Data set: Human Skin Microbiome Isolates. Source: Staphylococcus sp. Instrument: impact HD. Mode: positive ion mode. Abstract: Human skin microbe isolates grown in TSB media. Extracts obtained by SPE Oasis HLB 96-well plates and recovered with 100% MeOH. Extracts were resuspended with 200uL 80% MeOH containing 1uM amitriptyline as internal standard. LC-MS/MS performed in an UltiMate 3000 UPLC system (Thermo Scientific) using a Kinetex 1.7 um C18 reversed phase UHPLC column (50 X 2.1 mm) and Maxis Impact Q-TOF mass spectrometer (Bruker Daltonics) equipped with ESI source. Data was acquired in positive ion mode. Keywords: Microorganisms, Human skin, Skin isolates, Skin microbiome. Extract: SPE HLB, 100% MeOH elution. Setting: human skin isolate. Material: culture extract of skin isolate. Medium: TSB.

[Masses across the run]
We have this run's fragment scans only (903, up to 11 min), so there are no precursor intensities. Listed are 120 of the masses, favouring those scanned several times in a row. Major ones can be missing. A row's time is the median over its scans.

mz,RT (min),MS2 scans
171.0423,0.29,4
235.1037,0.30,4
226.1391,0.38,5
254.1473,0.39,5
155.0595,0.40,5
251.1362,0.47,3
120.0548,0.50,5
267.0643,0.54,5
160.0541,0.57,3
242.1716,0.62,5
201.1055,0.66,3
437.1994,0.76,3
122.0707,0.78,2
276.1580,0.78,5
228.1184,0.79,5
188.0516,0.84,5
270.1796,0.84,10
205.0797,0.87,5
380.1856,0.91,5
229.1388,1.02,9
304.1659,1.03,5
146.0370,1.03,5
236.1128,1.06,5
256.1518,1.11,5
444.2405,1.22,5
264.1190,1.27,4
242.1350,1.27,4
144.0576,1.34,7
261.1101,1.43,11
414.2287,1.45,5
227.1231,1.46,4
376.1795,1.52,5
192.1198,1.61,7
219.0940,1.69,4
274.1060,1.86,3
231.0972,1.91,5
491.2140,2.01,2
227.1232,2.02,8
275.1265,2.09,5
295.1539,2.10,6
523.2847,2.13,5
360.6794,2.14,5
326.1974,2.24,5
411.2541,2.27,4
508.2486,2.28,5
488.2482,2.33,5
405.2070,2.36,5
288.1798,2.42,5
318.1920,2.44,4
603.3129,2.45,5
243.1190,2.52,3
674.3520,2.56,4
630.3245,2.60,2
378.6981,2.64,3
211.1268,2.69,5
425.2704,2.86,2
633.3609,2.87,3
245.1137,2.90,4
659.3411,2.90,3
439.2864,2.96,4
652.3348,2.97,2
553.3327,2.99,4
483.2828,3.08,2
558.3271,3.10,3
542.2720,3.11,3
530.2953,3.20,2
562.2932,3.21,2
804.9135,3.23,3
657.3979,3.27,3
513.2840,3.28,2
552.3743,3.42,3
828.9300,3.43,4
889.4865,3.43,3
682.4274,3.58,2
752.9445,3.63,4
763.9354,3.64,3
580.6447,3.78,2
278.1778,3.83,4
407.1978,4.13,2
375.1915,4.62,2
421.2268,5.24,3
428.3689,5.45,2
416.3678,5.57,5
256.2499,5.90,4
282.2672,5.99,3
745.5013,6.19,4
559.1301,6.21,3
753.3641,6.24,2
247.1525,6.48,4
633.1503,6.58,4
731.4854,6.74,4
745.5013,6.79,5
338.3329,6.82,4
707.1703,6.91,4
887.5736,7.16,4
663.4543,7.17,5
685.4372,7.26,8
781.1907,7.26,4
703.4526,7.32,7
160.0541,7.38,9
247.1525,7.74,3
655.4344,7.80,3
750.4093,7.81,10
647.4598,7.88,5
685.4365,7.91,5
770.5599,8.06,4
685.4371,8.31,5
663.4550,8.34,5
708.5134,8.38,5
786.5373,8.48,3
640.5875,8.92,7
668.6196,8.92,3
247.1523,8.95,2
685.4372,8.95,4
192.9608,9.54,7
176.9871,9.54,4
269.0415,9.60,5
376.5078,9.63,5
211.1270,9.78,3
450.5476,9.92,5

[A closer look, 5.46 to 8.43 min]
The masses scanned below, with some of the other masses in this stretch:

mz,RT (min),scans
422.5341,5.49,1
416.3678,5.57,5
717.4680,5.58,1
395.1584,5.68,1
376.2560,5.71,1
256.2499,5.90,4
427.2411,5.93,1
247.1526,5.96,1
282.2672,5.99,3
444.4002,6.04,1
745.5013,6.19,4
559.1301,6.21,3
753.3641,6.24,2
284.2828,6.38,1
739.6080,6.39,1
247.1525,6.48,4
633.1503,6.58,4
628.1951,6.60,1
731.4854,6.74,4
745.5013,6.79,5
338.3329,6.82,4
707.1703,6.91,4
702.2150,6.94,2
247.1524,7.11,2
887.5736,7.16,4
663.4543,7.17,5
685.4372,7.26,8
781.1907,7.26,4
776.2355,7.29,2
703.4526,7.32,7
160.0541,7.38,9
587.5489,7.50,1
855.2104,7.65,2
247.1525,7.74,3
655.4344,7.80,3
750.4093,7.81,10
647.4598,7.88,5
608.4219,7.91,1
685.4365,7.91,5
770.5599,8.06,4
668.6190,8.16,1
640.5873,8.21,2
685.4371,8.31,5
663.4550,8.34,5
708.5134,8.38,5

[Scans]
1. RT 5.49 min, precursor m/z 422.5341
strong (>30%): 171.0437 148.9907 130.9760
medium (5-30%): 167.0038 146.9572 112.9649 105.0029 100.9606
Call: Likely inorganic or metal-containing ion.

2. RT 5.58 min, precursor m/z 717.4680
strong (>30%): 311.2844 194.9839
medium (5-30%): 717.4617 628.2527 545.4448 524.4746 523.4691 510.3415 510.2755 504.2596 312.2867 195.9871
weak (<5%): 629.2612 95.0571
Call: Tentative composition C36H71NaO10P+.
Fragment ions:
- 717.4617 C36H71NaO10P+ precursor
- 523.4691 C31H64NaO4+

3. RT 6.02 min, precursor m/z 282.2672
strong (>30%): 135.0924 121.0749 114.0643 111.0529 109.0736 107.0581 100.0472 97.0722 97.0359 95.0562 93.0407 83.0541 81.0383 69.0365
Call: Not annotated.

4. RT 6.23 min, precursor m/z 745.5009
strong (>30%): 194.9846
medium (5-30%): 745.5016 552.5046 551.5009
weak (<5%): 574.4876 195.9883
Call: Tentative composition C38H75NaO10P+.
Fragment ions:
- 745.5016 C38H75NaO10P+ precursor
- 551.5009 C33H68NaO4+

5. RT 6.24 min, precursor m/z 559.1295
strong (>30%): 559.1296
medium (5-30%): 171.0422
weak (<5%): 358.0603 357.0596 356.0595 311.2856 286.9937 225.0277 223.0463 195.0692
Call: Tentative composition C26H25ClN6NaO3S+. This scan alone may not settle the call.
Fragment ions:
- 559.1296 C26H25ClN6NaO3S+ precursor
- 358.0603 C20H14ClNNaO2+
- 223.0463 C6H9ClN6Na+
Candidates for C26H25ClN6O3S [M+Na]+, with the chance of each:
- 0.08 N#CCCN(C1CCCC1)S(=O)(=O)c1ccc(Nc2ncc3c(n2)-c2ccc(Cl)cc2NC(=O)C3)cc1
- 0.03 [C-]#[N+]CCN(C1CCCC1)S(=O)(=O)c1ccc(Nc2ncc3c(n2)-c2ccc(Cl)cc2NC(=O)C3)cc1
- 0.89 none of these

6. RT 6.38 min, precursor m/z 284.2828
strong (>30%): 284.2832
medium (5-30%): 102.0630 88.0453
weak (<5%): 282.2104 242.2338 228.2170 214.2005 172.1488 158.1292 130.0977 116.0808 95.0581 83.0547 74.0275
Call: Unknown.

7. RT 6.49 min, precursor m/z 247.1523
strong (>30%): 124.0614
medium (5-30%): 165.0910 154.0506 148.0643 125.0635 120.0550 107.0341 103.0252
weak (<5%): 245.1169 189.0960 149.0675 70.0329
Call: Fragments with one fitting formula: 107.0341 C3H7O4+.

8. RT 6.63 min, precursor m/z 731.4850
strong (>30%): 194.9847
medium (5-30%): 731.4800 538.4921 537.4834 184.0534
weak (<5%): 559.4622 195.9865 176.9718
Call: Tentative composition C37H73NaO10P+. Another ion of the same compound would help confirm this.

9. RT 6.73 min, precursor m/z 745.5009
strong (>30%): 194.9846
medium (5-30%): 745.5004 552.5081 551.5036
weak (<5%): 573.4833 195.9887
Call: Tentative composition C38H75NaO10P+.
Fragment ions:
- 745.5004 C38H75NaO10P+ precursor
- 573.4833 C35H66NaO4+
- 551.5036 C35H67O4+

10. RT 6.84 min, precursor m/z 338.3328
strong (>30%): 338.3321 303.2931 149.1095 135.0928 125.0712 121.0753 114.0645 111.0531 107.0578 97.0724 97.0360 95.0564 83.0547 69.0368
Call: Fragments with one fitting formula: 125.0712 C6H9N2O+.

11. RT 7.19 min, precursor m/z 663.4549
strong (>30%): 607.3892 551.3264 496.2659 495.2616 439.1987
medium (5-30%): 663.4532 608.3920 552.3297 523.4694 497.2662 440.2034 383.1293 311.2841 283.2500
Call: Composition C42H64O4P+; not identified further. This scan alone may not settle the call.

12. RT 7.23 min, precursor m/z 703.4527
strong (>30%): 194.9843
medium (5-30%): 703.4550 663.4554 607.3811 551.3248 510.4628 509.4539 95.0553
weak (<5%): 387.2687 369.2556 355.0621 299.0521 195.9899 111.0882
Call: Tentative composition C35H69NaO10P+.
Fragment ions:
- 703.4550 C35H69NaO10P+ precursor
- 509.4539 C30H62NaO4+

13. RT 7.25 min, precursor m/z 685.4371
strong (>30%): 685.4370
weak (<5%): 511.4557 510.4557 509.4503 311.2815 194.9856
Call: Tentative composition C37H67O7P2+. This scan alone may not settle the call.

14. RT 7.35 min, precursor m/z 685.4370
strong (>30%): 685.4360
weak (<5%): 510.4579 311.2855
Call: Tentative composition C37H67O7P2+. This scan alone may not settle the call.

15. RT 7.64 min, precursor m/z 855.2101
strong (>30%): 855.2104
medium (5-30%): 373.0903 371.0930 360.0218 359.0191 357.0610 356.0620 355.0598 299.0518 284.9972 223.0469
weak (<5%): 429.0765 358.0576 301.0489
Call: Tentative composition C42H40NaO18+. This scan alone may not settle the call.
Fragment ions:
- 855.2104 C42H40NaO18+ precursor
- 373.0903 C17H18NaO8+
- 357.0610 C18H13O8+
- 299.0518 C14H12NaO6+

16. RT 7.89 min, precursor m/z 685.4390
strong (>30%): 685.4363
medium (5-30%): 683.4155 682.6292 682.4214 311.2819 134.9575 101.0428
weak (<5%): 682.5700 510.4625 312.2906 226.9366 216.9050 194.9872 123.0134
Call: Tentative composition C42H63NaO4P+. Another ion of the same compound would help confirm this.

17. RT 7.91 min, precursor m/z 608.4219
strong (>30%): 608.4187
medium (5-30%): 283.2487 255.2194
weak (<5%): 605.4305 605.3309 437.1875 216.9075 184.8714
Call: Tentative composition C31H64NO6P2+. This scan alone may not settle the call.

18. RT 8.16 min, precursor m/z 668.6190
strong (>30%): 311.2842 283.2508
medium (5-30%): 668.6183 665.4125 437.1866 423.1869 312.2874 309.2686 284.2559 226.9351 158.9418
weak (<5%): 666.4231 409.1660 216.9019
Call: Tentative composition C41H82NO5+. This spectrum alone may not be enough to confirm it.

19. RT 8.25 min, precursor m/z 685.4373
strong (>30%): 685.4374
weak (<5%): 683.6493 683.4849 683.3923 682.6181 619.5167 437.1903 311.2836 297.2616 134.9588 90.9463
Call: Composition C42H63NaO4P+; not identified further. Another ion of the same compound would help confirm this.

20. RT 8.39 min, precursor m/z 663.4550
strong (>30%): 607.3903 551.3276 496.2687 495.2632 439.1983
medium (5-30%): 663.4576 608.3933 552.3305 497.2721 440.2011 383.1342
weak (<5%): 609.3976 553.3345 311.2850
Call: C42H63O4P, seen as [M+H]+. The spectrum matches Tris(2,4-di-tert-butylphenyl)phosphate, CC(C)(C)c1ccc(OP(=O)(Oc2ccc(C(C)(C)C)cc2C(C)(C)C)Oc2ccc(C(C)(C)C)cc2C(C)(C)C)c(C(C)(C)C)c1 (MSI level 2). (Organic acids and derivatives / Organic phosphoric acids and derivatives).
Fragment ions:
- 663.4576 C42H64O4P+ precursor
- 607.3903 C38H56O4P+ (C4H8 lost)
- 551.3276 C34H48O4P+

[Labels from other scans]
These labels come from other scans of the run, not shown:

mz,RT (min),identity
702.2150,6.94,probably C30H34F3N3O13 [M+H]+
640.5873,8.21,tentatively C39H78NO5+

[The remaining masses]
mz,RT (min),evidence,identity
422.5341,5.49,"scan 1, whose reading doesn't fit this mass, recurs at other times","unlabelled (perhaps background, or a peak's tail)"
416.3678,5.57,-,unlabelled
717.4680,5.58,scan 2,tentatively C36H71NaO10P+
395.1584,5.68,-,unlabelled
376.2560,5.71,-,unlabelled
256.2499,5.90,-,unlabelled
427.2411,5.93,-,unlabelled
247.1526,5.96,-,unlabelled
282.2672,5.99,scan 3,unlabelled
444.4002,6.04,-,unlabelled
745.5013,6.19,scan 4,tentatively C38H75NaO10P+
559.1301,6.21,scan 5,tentatively C26H25ClN6NaO3S+
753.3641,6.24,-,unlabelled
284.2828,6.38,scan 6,unlabelled
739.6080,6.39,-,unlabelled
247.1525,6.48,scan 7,unlabelled
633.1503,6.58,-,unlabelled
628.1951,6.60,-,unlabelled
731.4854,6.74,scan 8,tentatively C37H73NaO10P+
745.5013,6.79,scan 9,tentatively C38H75NaO10P+
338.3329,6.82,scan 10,unlabelled
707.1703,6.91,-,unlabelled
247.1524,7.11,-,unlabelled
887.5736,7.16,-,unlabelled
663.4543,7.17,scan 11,probably C42H64O4P+
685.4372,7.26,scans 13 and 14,tentatively C37H67O7P2+
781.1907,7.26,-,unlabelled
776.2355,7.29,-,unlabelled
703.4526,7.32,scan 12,tentatively C35H69NaO10P+
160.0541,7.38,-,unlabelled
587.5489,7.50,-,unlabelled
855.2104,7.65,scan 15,tentatively C42H40NaO18+
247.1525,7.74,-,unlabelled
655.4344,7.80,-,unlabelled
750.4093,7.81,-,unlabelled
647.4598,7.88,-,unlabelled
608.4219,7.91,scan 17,tentatively C31H64NO6P2+
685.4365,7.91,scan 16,tentatively C42H63NaO4P+
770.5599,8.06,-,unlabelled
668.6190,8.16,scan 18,tentatively C41H82NO5+
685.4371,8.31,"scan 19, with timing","probably [M+Na]+ of the molecule that gives 663.4550 (putatively Tris(2,4-di-tert-butylphenyl)phosphate), usually a lab contaminant"
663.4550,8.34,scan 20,"putatively Tris(2,4-di-tert-butylphenyl)phosphate, C42H63O4P [M+H]+, usually a lab contaminant"
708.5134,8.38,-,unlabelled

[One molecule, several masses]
- At 8.34 min, 2 masses probably come from one molecule, putatively Tris(2,4-di-tert-butylphenyl)phosphate (C42H63O4P), usually a lab contaminant: 663.4550 [M+H]+ and 685.4371 [M+Na]+.